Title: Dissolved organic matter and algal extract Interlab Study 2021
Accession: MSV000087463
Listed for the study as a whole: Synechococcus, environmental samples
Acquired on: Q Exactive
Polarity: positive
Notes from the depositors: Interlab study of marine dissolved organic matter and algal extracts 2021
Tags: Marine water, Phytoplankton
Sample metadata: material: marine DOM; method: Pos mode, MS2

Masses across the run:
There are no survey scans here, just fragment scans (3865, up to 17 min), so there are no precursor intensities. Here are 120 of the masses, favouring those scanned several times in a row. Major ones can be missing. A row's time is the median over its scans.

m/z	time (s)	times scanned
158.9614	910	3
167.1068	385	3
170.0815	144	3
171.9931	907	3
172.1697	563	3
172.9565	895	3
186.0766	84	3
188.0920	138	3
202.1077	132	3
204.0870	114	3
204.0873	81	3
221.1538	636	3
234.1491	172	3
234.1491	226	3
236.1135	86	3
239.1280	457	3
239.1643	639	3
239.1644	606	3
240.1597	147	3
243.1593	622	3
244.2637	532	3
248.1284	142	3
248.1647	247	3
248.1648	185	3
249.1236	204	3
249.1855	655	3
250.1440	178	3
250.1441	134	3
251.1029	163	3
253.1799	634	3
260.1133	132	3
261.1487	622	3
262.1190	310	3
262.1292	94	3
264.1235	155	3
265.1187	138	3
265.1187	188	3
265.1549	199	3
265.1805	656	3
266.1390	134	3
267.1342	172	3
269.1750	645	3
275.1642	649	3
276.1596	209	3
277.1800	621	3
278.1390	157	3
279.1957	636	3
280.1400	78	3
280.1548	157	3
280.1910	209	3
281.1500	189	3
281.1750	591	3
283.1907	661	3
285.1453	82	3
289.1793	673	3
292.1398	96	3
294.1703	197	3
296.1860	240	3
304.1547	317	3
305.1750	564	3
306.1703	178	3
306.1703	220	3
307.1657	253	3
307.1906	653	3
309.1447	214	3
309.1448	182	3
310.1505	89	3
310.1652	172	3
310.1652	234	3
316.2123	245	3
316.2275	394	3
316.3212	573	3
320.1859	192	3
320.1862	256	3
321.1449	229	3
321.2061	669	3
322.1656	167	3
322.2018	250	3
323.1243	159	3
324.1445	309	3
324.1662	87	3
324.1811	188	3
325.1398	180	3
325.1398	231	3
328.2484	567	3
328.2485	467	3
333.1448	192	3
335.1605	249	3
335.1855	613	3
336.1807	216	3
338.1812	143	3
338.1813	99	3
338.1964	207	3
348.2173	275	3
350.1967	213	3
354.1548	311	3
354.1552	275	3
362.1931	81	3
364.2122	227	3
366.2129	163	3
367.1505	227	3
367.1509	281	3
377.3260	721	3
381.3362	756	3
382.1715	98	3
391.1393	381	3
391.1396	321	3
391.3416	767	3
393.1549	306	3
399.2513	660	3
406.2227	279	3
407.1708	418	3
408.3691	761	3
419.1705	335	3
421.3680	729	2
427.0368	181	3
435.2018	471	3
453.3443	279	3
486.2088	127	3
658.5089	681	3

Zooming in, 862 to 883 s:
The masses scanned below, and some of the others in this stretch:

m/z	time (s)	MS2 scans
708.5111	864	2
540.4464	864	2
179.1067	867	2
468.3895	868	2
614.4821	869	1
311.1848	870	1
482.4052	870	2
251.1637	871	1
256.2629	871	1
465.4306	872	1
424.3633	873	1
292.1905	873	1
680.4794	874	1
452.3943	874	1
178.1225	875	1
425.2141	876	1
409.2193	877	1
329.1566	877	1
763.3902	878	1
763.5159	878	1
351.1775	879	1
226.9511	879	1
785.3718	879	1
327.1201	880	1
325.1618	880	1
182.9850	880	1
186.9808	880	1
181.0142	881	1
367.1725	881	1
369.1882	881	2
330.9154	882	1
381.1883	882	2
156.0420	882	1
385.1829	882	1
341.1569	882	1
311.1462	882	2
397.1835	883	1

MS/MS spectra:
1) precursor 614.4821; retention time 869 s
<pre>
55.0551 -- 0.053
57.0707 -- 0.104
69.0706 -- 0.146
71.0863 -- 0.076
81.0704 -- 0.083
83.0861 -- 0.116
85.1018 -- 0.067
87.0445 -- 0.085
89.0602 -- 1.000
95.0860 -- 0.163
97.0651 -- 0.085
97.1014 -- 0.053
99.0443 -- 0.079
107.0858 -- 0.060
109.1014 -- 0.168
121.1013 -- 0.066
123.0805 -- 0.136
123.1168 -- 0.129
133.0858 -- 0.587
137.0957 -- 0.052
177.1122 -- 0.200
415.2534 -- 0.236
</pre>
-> Tentative composition C31H68NO10+. Confidence 0.57.
Annotated peaks:
  m/z 55.0551 C4H7+
  m/z 57.0707 C4H9+
  m/z 69.0706 C5H9+
  m/z 71.0863 C5H11+
  m/z 81.0704 C6H9+
  m/z 83.0861 C6H11+
  m/z 85.1018 C6H13+
  m/z 87.0445 C4H7O2+
  m/z 89.0602 C4H9O2+
  m/z 95.0860 C7H11+
  m/z 97.0651 C6H9O+
  m/z 97.1014 C7H13+
  m/z 99.0443 C5H7O2+
  m/z 107.0858 C8H11+
  m/z 109.1014 C8H13+
  m/z 123.1168 C9H15+
  m/z 137.0957 C9H13O+
  m/z 177.1122 C8H17O4+
  m/z 415.2534 C18H39O10+
Structure candidates for C31H64O10 [M+NH4]+, most likely first:
  CCCCCCCCCCCCCOCCOCCOCCOCCOCCOCCOCCOCCOCCO: 0.17
  not listed: 0.83

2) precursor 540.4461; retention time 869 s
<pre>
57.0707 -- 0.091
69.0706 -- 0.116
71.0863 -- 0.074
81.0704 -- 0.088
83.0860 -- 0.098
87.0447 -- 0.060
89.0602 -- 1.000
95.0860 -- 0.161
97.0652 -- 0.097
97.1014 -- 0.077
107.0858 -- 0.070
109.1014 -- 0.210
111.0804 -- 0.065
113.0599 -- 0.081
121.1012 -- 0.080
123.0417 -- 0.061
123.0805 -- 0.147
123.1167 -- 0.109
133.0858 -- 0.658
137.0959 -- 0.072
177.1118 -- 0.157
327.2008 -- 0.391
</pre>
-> Small ions: 123.1167 C9H15+, 109.1014 C8H13+, 107.0858 C8H11+, 97.1014 C7H13+, 95.0860 C7H11+, 89.0602 C4H9O2+, 87.0447 C4H7O2+, 83.0860 C6H11+, 81.0704 C6H9+, 71.0863 C5H11+, 69.0706 C5H9+, 57.0707 C4H9+.

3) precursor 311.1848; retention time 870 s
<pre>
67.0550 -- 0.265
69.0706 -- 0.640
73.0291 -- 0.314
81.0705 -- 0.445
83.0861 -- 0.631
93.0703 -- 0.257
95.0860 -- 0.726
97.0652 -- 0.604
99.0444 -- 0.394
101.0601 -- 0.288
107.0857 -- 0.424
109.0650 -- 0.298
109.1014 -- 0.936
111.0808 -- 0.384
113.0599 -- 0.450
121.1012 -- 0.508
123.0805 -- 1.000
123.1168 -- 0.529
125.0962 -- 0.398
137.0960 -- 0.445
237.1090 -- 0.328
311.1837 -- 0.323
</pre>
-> Tentative composition C17H27O5+. Another ion of the same compound would help confirm this. Confidence 0.67.
Annotated peaks:
  m/z 67.0550 C5H7+
  m/z 69.0706 C5H9+
  m/z 73.0291 C3H5O2+
  m/z 81.0705 C6H9+
  m/z 83.0861 C6H11+
  m/z 93.0703 C7H9+
  m/z 95.0860 C7H11+
  m/z 97.0652 C6H9O+
  m/z 99.0444 C5H7O2+
  m/z 101.0601 C5H9O2+
  m/z 107.0857 C8H11+
  m/z 109.0650 C7H9O+
  m/z 109.1014 C8H13+
  m/z 111.0808 C7H11O+
  m/z 113.0599 C6H9O2+
  m/z 123.1168 C9H15+
  m/z 125.0962 C8H13O+
  m/z 137.0960 C9H13O+
  m/z 311.1837 C17H27O5+ precursor

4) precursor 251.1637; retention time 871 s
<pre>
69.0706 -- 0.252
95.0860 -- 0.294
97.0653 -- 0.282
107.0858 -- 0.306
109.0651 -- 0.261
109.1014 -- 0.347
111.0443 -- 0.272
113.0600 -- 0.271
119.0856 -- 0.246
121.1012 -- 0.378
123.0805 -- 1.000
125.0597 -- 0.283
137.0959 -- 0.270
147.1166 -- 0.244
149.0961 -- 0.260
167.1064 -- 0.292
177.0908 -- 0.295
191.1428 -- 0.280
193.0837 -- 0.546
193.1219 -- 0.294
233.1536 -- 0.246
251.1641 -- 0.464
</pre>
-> Likely formula C15H22O3 ([M+H]+, ion C15H23O3+). Confidence 0.96.
Annotated peaks:
  m/z 69.0706 C5H9+
  m/z 95.0860 C7H11+
  m/z 97.0653 C6H9O+
  m/z 107.0858 C8H11+
  m/z 109.0651 C7H9O+
  m/z 109.1014 C8H13+
  m/z 111.0443 C6H7O2+
  m/z 113.0600 C6H9O2+
  m/z 119.0856 C9H11+
  m/z 125.0597 C7H9O2+
  m/z 137.0959 C9H13O+
  m/z 147.1166 C11H15+
  m/z 149.0961 C10H13O+
  m/z 167.1064 C10H15O2+ (C5H8O lost)
  m/z 177.0908 C11H13O2+ (C4H10O lost)
  m/z 191.1428 C13H19O+ (C2H4O2 lost)
  m/z 233.1536 C15H21O2+ (H2O lost)
  m/z 251.1641 C15H23O3+ precursor

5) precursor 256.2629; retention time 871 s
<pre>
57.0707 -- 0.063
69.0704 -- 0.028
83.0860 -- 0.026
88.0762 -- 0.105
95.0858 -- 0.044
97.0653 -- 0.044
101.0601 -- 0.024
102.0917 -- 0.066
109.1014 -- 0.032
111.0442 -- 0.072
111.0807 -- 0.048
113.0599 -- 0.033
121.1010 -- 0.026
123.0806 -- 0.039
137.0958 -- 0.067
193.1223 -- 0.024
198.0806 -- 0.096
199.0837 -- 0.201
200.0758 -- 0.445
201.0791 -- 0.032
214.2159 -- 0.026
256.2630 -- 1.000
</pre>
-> Tentative composition C16H34NO+. A better scan would help confirm this.

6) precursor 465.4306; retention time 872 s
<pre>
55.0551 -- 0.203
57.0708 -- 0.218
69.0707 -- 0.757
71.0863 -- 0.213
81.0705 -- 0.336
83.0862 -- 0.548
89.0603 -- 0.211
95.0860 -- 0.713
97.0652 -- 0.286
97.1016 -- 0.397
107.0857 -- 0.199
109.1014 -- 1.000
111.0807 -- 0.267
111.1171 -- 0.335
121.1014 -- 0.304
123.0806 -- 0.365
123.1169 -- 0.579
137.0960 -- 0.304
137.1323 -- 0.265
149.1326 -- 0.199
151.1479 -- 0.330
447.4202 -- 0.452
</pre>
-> Tentative composition C30H57O3+. Confidence 0.88.
Annotated peaks:
  m/z 55.0551 C4H7+
  m/z 57.0708 C4H9+
  m/z 69.0707 C5H9+
  m/z 71.0863 C5H11+
  m/z 81.0705 C6H9+
  m/z 83.0862 C6H11+
  m/z 95.0860 C7H11+
  m/z 97.0652 C6H9O+
  m/z 97.1016 C7H13+
  m/z 107.0857 C8H11+
  m/z 109.1014 C8H13+
  m/z 111.0807 C7H11O+
  m/z 111.1171 C8H15+
  m/z 123.1169 C9H15+
  m/z 137.0960 C9H13O+
  m/z 137.1323 C10H17+
  m/z 149.1326 C11H17+
  m/z 151.1479 C11H19+
  m/z 447.4202 C30H55O2+ (H2O lost)

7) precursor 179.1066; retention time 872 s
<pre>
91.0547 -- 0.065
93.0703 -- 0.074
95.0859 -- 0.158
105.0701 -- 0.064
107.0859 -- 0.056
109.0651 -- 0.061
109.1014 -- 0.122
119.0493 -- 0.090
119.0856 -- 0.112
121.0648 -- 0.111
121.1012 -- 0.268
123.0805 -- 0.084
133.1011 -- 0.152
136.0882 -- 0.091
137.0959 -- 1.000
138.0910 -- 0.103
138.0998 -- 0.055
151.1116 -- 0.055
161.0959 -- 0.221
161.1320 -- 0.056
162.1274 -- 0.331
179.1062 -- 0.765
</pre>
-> Likely formula C11H14O2 ([M+H]+, ion C11H15O2+). Confidence 0.81. Likely class: Organooxygen compounds.
Annotated peaks:
  m/z 91.0547 C7H7+ (C4H8O2 lost)
  m/z 93.0703 C7H9+ (C4H6O2 lost)
  m/z 95.0859 C7H11+ (C4H4O2 lost)
  m/z 105.0701 C8H9+ (C3H6O2 lost)
  m/z 107.0859 C8H11+ (C3H4O2 lost)
  m/z 109.0651 C7H9O+ (C4H6O lost)
  m/z 109.1014 C8H13+ (C3H2O2 lost)
  m/z 119.0493 C8H7O+ (C3H8O lost)
  m/z 119.0856 C9H11+ (C2H4O2 lost)
  m/z 121.0648 C8H9O+ (C3H6O lost)
  m/z 137.0959 C9H13O+ (C2H2O lost)
  m/z 151.1116 C10H15O+ (CO lost)
  m/z 161.0959 C11H13O+ (H2O lost)
  m/z 179.1062 C11H15O2+ precursor
Structure candidates for C11H14O2 [M+H]+, most likely first:
  3-acetyl-2,4,4-trimethylcyclohexa-2,5-dien-1-one, CC(=O)C1=C(C)C(=O)C=CC1(C)C: 0.16
  2,6-dimethyl-6-(2-oxopropyl)cyclohexa-2,4-dien-1-one, CC(=O)CC1(C)C=CC=C(C)C1=O: 0.10
  5-acetyl-4,6,6-trimethylcyclohexa-2,4-dien-1-one, CC(=O)C1=C(C)C=CC(=O)C1(C)C: 0.07
  not listed: 0.67

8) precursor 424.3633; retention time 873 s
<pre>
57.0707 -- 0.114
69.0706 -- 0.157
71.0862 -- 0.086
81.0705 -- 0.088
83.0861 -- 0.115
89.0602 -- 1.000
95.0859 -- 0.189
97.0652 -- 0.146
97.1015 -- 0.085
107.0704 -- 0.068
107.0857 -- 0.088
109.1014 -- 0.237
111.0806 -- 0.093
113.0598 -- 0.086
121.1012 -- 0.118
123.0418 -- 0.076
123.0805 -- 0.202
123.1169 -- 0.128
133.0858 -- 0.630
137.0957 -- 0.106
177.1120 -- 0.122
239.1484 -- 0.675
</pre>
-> [M+NH4]+ of C22H46O6; probably Laureth-5, CCCCCCCCCCCCOCCOCCOCCOCCOCCO or a near isomer. Confidence 0.72. Likely class: Organooxygen compounds.
Annotated peaks:
  m/z 57.0707 C4H9+
  m/z 69.0706 C5H9+
  m/z 71.0862 C5H11+
  m/z 81.0705 C6H9+
  m/z 83.0861 C6H11+
  m/z 95.0859 C7H11+
  m/z 97.0652 C6H9O+
  m/z 97.1015 C7H13+
  m/z 107.0704 C4H11O3+
  m/z 107.0857 C8H11+
  m/z 109.1014 C8H13+
  m/z 111.0806 C7H11O+
  m/z 113.0598 C6H9O2+
  m/z 123.1169 C9H15+
  m/z 137.0957 C9H13O+
  m/z 239.1484 C10H23O6+
Structure candidates for C22H46O6 [M+NH4]+, most likely first:
  Laureth-5, CCCCCCCCCCCCOCCOCCOCCOCCOCCO: 0.18
  CCCCCCCCCCC(C)OCCOCCOCCOCCOCCO: 0.08
  CCCCCCCCCC(CC)OCCOCCOCCOCCOCCO: 0.05
  not listed: 0.69

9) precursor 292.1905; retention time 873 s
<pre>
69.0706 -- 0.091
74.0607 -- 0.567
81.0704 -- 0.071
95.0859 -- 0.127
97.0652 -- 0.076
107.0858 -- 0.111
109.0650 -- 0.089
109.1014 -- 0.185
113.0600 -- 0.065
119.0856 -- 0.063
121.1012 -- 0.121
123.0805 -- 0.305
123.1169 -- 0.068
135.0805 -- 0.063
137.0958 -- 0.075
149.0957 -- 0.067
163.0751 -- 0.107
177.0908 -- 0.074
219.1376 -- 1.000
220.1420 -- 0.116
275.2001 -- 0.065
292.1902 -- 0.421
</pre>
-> Composition C17H26NO3+; not identified further. Confidence 0.98.
Annotated peaks:
  m/z 69.0706 C5H9+
  m/z 74.0607 C3H8NO+
  m/z 81.0704 C6H9+
  m/z 95.0859 C7H11+
  m/z 97.0652 C6H9O+
  m/z 107.0858 C8H11+
  m/z 109.0650 C7H9O+
  m/z 109.1014 C8H13+
  m/z 113.0600 C6H9O2+
  m/z 119.0856 C9H11+
  m/z 123.1169 C9H15+
  m/z 135.0805 C9H11O+
  m/z 137.0958 C9H13O+
  m/z 149.0957 C10H13O+
  m/z 163.0751 C10H11O2+
  m/z 177.0908 C11H13O2+
  m/z 219.1376 C14H19O2+ (C3H7NO lost)
  m/z 292.1902 C17H26NO3+ precursor

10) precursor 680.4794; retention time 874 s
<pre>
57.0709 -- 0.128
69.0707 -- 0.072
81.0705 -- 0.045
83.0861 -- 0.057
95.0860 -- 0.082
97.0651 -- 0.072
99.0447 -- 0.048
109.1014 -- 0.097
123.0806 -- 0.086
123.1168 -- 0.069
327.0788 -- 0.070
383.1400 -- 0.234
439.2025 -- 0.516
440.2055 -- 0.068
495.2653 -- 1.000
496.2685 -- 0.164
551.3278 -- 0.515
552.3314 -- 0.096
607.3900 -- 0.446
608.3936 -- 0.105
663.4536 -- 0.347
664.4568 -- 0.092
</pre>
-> Likely Tris(2,4-di-tert-butylphenyl)phosphate, CC(C)(C)c1ccc(OP(=O)(Oc2ccc(C(C)(C)C)cc2C(C)(C)C)Oc2ccc(C(C)(C)C)cc2C(C)(C)C)c(C(C)(C)C)c1 (C42H63O4P, [M+NH4]+). Confidence 0.83. Likely class: Organic phosphoric acids and derivatives.
Annotated peaks:
  m/z 57.0709 C4H9+ (piece *C(C)(C)C)
  m/z 69.0707 C5H9+
  m/z 81.0705 C6H9+
  m/z 83.0861 C6H11+
  m/z 95.0860 C7H11+
  m/z 97.0651 C6H9O+
  m/z 109.1014 C8H13+
  m/z 123.1168 C9H15+
  m/z 327.0788 C18H16O4P+
  m/z 383.1400 C22H24O4P+
  m/z 439.2025 C26H32O4P+
  m/z 495.2653 C30H40O4P+
  m/z 551.3278 C34H48O4P+
  m/z 607.3900 C38H56O4P+ (C4H11N lost)
  m/z 663.4536 C42H64O4P+ (NH3 lost)
Structure candidates for C42H63O4P [M+NH4]+, most likely first:
  Tris(2,4-di-tert-butylphenyl)phosphate, CC(C)(C)c1ccc(OP(=O)(Oc2ccc(C(C)(C)C)cc2C(C)(C)C)Oc2ccc(C(C)(C)C)cc2C(C)(C)C)c(C(C)(C)C)c1: 0.83
  not listed: 0.17

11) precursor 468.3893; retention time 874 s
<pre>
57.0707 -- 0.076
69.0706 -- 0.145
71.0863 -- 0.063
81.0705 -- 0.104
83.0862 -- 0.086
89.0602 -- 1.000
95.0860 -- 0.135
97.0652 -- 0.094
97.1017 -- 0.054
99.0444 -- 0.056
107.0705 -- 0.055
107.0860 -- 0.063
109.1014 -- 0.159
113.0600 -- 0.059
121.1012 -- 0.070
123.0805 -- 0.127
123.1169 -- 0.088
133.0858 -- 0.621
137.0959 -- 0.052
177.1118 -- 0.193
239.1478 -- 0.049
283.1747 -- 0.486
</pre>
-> Likely formula C24H50O7 ([M+NH4]+, ion C24H54NO7+). Confidence 0.77. Likely class: Organooxygen compounds.
Annotated peaks:
  m/z 57.0707 C4H9+
  m/z 69.0706 C5H9+
  m/z 71.0863 C5H11+
  m/z 81.0705 C6H9+
  m/z 83.0862 C6H11+
  m/z 95.0860 C7H11+
  m/z 97.0652 C6H9O+
  m/z 97.1017 C7H13+
  m/z 99.0444 C5H7O2+
  m/z 107.0705 C4H11O3+
  m/z 107.0860 C8H11+
  m/z 109.1014 C8H13+
  m/z 113.0600 C6H9O2+
  m/z 123.1169 C9H15+
  m/z 137.0959 C9H13O+
  m/z 283.1747 C12H27O7+
Structure candidates for C24H50O7 [M+NH4]+, most likely first:
  Hexaethylene glycol monododecyl ether, CCCCCCCCCCCCOCCOCCOCCOCCOCCOCCO: 0.38
  CCCCCCCCCCC(C)OCCOCCOCCOCCOCCOCCO (in silico): 0.05
  not listed: 0.57

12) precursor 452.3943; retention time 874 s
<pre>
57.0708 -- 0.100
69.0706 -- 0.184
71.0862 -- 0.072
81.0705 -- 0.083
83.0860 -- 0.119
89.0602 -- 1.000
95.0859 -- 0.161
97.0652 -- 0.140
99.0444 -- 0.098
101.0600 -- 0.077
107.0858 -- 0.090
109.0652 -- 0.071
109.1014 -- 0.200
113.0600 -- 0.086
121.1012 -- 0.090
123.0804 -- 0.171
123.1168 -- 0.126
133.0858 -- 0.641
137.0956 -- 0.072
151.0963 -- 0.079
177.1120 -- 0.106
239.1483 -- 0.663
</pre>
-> Tentative composition C24H54NO6+. A better scan would help confirm this. Confidence 0.70.
Annotated peaks:
  m/z 57.0708 C4H9+
  m/z 69.0706 C5H9+
  m/z 71.0862 C5H11+
  m/z 81.0705 C6H9+
  m/z 83.0860 C6H11+
  m/z 95.0859 C7H11+
  m/z 97.0652 C6H9O+
  m/z 99.0444 C5H7O2+
  m/z 101.0600 C5H9O2+
  m/z 107.0858 C8H11+
  m/z 109.0652 C7H9O+
  m/z 109.1014 C8H13+
  m/z 113.0600 C6H9O2+
  m/z 123.1168 C9H15+
  m/z 151.0963 C6H15O4+
Structure candidates for C24H50O6 [M+NH4]+, most likely first:
  CCCCCCCCCCCCCCOCCOCCOCCOCCOCCO: 0.24
  CCCCCCCOCCOCCOCCOCCOCCOCCCCCCC: 0.04
  not listed: 0.72

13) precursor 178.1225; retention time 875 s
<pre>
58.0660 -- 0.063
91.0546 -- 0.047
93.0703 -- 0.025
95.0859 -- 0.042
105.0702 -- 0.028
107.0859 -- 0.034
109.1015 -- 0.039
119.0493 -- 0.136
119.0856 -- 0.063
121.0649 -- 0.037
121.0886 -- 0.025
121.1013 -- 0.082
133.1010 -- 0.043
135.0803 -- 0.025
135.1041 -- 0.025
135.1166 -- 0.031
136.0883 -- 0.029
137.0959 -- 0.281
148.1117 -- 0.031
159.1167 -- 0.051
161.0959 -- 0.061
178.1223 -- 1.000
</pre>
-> Composition C11H16NO+; not identified further. Confidence 0.98.
Annotated peaks:
  m/z 58.0660 C3H8N+
  m/z 91.0546 C7H7+ (C4H9NO lost)
  m/z 93.0703 C7H9+ (C4H7NO lost)
  m/z 95.0859 C7H11+ (C4H5NO lost)
  m/z 105.0702 C8H9+ (C3H7NO lost)
  m/z 107.0859 C8H11+ (C3H5NO lost)
  m/z 109.1015 C8H13+ (C3H3NO lost)
  m/z 119.0493 C8H7O+ (C3H9N lost)
  m/z 119.0856 C9H11+ (C2H5NO lost)
  m/z 121.0649 C8H9O+ (C3H7N lost)
  m/z 135.0803 C9H11O+ (C2H5N lost)
  m/z 135.1166 C10H15+ (HNCO lost)
  m/z 136.0883 C9H12O+•
  m/z 137.0959 C9H13O+ (C2H3N lost)
  m/z 148.1117 C10H14N+ (CH2O lost)
  m/z 161.0959 C11H13O+ (NH3 lost)
  m/z 178.1223 C11H16NO+ precursor

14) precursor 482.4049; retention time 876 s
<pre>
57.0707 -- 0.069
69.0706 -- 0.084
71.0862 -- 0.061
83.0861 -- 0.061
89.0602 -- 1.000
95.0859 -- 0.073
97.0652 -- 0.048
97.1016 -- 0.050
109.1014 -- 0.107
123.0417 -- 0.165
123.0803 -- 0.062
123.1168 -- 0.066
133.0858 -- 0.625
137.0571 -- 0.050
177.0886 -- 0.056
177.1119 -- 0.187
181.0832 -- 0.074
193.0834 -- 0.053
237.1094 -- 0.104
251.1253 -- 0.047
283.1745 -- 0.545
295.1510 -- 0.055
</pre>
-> Likely formula C25H52O7 ([M+NH4]+, ion C25H56NO7+). Confidence 0.82.
Annotated peaks:
  m/z 57.0707 C4H9+
  m/z 69.0706 C5H9+
  m/z 71.0862 C5H11+
  m/z 83.0861 C6H11+
  m/z 95.0859 C7H11+
  m/z 97.0652 C6H9O+
  m/z 97.1016 C7H13+
  m/z 109.1014 C8H13+
  m/z 123.1168 C9H15+
  m/z 283.1745 C12H27O7+
Structure candidates for C25H52O7 [M+NH4]+, most likely first:
  CCCCCCCCCCCCCOCCOCCOCCOCCOCCOCCO: 0.13
  CCCCCCCCCCCC(C)OCCOCCOCCOCCOCCOCCO (in silico): 0.07
  not listed: 0.80

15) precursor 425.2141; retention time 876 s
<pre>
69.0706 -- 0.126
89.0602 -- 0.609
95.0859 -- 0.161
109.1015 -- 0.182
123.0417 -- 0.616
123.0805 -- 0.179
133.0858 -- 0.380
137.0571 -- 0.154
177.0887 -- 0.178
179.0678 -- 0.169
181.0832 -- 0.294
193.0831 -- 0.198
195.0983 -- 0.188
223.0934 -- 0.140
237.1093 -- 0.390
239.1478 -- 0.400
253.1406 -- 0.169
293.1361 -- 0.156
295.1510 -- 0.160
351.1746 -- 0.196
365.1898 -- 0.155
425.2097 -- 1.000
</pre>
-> Small ions: 109.1015 C8H13+, 95.0859 C7H11+, 89.0602 C4H9O2+, 69.0706 C5H9+.

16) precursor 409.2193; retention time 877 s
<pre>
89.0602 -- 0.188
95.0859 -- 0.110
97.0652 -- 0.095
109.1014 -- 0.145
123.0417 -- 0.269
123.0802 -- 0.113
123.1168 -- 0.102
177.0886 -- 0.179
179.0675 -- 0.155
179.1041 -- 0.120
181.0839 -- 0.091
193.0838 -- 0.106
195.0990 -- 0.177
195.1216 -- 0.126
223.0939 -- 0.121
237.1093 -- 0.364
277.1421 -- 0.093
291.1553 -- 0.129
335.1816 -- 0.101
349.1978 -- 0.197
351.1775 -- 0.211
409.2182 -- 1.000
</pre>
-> Mass differences fit C2H4O2 to 349.1978. Small ions: 123.1168 C9H15+, 109.1014 C8H13+, 95.0859 C7H11+, 89.0602 C4H9O2+.

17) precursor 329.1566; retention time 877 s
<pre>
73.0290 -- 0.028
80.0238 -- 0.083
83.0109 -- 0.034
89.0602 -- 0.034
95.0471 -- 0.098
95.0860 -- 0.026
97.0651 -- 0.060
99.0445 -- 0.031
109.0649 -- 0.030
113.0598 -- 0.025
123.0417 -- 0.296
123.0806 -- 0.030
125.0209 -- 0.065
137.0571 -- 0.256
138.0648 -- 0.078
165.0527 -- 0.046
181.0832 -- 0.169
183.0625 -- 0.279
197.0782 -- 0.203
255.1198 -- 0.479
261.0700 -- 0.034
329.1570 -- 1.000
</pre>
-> Likely formula C14H26O7 ([M+Na]+, ion C14H26NaO7+). Confidence 0.81.
Annotated peaks:
  m/z 73.0290 C3H5O2+
  m/z 83.0109 C2H4NaO2+
  m/z 89.0602 C4H9O2+
  m/z 95.0471 C4H8NaO+
  m/z 95.0860 C7H11+
  m/z 97.0651 C6H9O+
  m/z 99.0445 C5H7O2+
  m/z 109.0649 C7H9O+
  m/z 113.0598 C6H9O2+
  m/z 123.0417 C5H8NaO2+
  m/z 125.0209 C4H6NaO3+
  m/z 137.0571 C6H10NaO2+
  m/z 165.0527 C7H10NaO3+
  m/z 181.0832 C8H14NaO3+
  m/z 183.0625 C7H12NaO4+
  m/z 197.0782 C8H14NaO4+
  m/z 255.1198 C11H20NaO5+ (C3H6O2 lost)
  m/z 329.1570 C14H26NaO7+ precursor

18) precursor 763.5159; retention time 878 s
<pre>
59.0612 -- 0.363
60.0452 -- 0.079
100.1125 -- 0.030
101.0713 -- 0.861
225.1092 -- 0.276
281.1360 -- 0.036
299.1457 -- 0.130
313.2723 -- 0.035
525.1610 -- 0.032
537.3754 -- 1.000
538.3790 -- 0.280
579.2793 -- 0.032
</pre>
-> Small ions: 101.0713 C4H9N2O+, 60.0452 C2H6NO+, 59.0612 C2H7N2+.

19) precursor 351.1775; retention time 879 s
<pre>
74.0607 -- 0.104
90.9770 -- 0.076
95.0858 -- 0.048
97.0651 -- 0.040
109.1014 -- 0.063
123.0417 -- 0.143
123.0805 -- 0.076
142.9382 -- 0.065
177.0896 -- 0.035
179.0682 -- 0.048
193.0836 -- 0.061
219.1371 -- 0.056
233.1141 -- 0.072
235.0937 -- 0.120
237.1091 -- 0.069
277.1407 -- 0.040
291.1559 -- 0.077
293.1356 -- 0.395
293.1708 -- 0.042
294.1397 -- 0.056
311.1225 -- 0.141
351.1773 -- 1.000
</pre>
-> Likely formula C17H28O6 ([M+Na]+, ion C17H28NaO6+). Confidence 0.84.
Annotated peaks:
  m/z 95.0858 C7H11+
  m/z 97.0651 C6H9O+
  m/z 109.1014 C8H13+
  m/z 123.0417 C5H8NaO2+
  m/z 177.0896 C9H14NaO2+
  m/z 179.0682 C8H12NaO3+
  m/z 193.0836 C9H14NaO3+
  m/z 219.1371 C12H20NaO2+
  m/z 235.0937 C11H16NaO4+
  m/z 277.1407 C14H22NaO4+ (C3H6O2 lost)
  m/z 293.1356 C14H22NaO5+ (C3H6O lost)
  m/z 351.1773 C17H28NaO6+ precursor

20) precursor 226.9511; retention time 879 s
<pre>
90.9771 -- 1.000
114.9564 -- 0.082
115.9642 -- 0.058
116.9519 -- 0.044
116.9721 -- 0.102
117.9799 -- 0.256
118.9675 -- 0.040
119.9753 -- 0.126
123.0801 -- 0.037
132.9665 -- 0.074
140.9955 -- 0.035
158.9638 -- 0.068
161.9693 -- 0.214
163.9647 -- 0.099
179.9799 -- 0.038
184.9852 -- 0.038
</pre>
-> Reads as salt cluster ion. Confidence 0.80.

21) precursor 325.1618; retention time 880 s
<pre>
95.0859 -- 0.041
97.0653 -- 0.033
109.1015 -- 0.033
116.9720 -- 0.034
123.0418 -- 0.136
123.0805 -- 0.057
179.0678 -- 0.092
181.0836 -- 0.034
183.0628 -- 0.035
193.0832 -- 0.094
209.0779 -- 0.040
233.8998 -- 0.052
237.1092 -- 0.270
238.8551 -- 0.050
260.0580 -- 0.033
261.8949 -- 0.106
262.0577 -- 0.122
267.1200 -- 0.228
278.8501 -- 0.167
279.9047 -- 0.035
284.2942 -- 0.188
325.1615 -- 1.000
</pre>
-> Likely formula C15H26O6 ([M+Na]+, ion C15H26NaO6+). Confidence 0.86.
Annotated peaks:
  m/z 95.0859 C7H11+
  m/z 97.0653 C6H9O+
  m/z 109.1015 C8H13+
  m/z 123.0418 C5H8NaO2+
  m/z 179.0678 C8H12NaO3+
  m/z 181.0836 C8H14NaO3+
  m/z 183.0628 C7H12NaO4+
  m/z 193.0832 C9H14NaO3+
  m/z 237.1092 C11H18NaO4+ (C4H8O2 lost)
  m/z 267.1200 C12H20NaO5+ (C3H6O lost)
  m/z 325.1615 C15H26NaO6+ precursor

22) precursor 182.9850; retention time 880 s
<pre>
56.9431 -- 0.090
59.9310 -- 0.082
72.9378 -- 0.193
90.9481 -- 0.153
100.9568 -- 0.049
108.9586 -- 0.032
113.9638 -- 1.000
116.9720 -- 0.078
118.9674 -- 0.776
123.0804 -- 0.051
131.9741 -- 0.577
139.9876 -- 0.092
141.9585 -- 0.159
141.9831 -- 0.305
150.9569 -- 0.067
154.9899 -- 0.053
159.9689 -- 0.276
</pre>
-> Reads as inorganic or metal-containing ion. Confidence 0.80.

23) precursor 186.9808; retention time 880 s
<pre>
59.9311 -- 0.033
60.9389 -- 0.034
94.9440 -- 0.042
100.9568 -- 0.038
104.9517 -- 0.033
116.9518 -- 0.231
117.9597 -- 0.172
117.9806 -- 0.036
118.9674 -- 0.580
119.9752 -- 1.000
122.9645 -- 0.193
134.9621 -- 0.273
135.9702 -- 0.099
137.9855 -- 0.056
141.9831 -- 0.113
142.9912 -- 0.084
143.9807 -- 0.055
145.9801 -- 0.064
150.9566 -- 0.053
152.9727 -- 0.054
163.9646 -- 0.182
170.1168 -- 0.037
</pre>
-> Reads as inorganic or metal-containing ion. Confidence 0.80.

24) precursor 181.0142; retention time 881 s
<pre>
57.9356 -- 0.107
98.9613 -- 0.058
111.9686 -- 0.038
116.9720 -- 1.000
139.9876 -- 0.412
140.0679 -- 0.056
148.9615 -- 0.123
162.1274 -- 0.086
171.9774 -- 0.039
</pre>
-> Reads as inorganic or metal-containing ion. Confidence 0.80.

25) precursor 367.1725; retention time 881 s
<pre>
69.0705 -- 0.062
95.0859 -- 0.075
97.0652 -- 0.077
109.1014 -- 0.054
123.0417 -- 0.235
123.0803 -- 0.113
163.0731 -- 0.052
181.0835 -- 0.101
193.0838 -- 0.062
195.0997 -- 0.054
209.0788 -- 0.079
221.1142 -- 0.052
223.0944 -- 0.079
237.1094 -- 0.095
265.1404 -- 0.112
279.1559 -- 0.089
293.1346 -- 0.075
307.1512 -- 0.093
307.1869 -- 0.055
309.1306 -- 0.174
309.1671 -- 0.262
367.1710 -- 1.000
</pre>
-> Mass differences fit C2H4O2 to 307.1512, C6H10O4 to 221.1142. Small ions: 109.1014 C8H13+, 95.0859 C7H11+, 69.0705 C5H9+.

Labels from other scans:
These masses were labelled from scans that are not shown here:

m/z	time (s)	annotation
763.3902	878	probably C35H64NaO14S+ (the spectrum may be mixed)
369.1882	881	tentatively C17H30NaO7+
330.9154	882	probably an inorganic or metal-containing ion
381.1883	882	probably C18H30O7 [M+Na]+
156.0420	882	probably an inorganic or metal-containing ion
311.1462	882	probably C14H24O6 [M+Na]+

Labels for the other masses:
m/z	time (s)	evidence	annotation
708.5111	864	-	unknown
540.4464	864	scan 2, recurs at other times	unknown (perhaps background, or a peak's tail)
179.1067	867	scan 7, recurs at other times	probably C11H14O2 [M+H]+ (perhaps background, or a peak's tail)
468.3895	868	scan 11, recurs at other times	probably C24H50O7 [M+NH4]+ (perhaps background, or a peak's tail)
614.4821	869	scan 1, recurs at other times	tentatively C31H68NO10+ (perhaps background, or a peak's tail)
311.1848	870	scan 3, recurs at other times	tentatively C17H27O5+ (perhaps background, or a peak's tail)
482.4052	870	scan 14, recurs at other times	probably C25H52O7 [M+NH4]+ (perhaps background, or a peak's tail)
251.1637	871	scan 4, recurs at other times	probably C15H22O3 [M+H]+ (perhaps background, or a peak's tail)
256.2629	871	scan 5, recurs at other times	tentatively C16H34NO+ (perhaps background, or a peak's tail)
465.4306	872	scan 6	tentatively C30H57O3+
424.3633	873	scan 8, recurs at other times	likely Laureth-5 or an isomer, C22H46O6 [M+NH4]+, usually a lab contaminant (perhaps background, or a peak's tail)
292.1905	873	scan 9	C17H26NO3+
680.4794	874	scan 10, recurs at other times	likely Tris(2,4-di-tert-butylphenyl)phosphate, C42H63O4P [M+NH4]+, usually a lab contaminant (perhaps background, or a peak's tail)
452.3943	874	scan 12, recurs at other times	tentatively C24H54NO6+ (perhaps background, or a peak's tail)
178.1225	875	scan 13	C11H16NO+
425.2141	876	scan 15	unknown
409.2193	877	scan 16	unknown
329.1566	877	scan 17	probably C14H26O7 [M+Na]+
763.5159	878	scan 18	unknown
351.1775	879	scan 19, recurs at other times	probably C17H28O6 [M+Na]+ (perhaps background, or a peak's tail)
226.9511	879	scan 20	probably a salt cluster ion
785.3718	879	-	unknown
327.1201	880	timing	probably [M+K]+ of the molecule that gives 311.1462 (C14H24O6)
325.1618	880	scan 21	probably C15H26O6 [M+Na]+
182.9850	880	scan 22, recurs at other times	probably an inorganic or metal-containing ion (perhaps background, or a peak's tail)
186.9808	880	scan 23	probably an inorganic or metal-containing ion
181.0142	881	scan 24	probably an inorganic or metal-containing ion
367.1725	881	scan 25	unknown
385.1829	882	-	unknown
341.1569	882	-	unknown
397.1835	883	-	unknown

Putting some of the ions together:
- At 882 s, 2 masses probably come from one molecule, C14H24O6: 311.1462 [M+Na]+ and 327.1201 [M+K]+.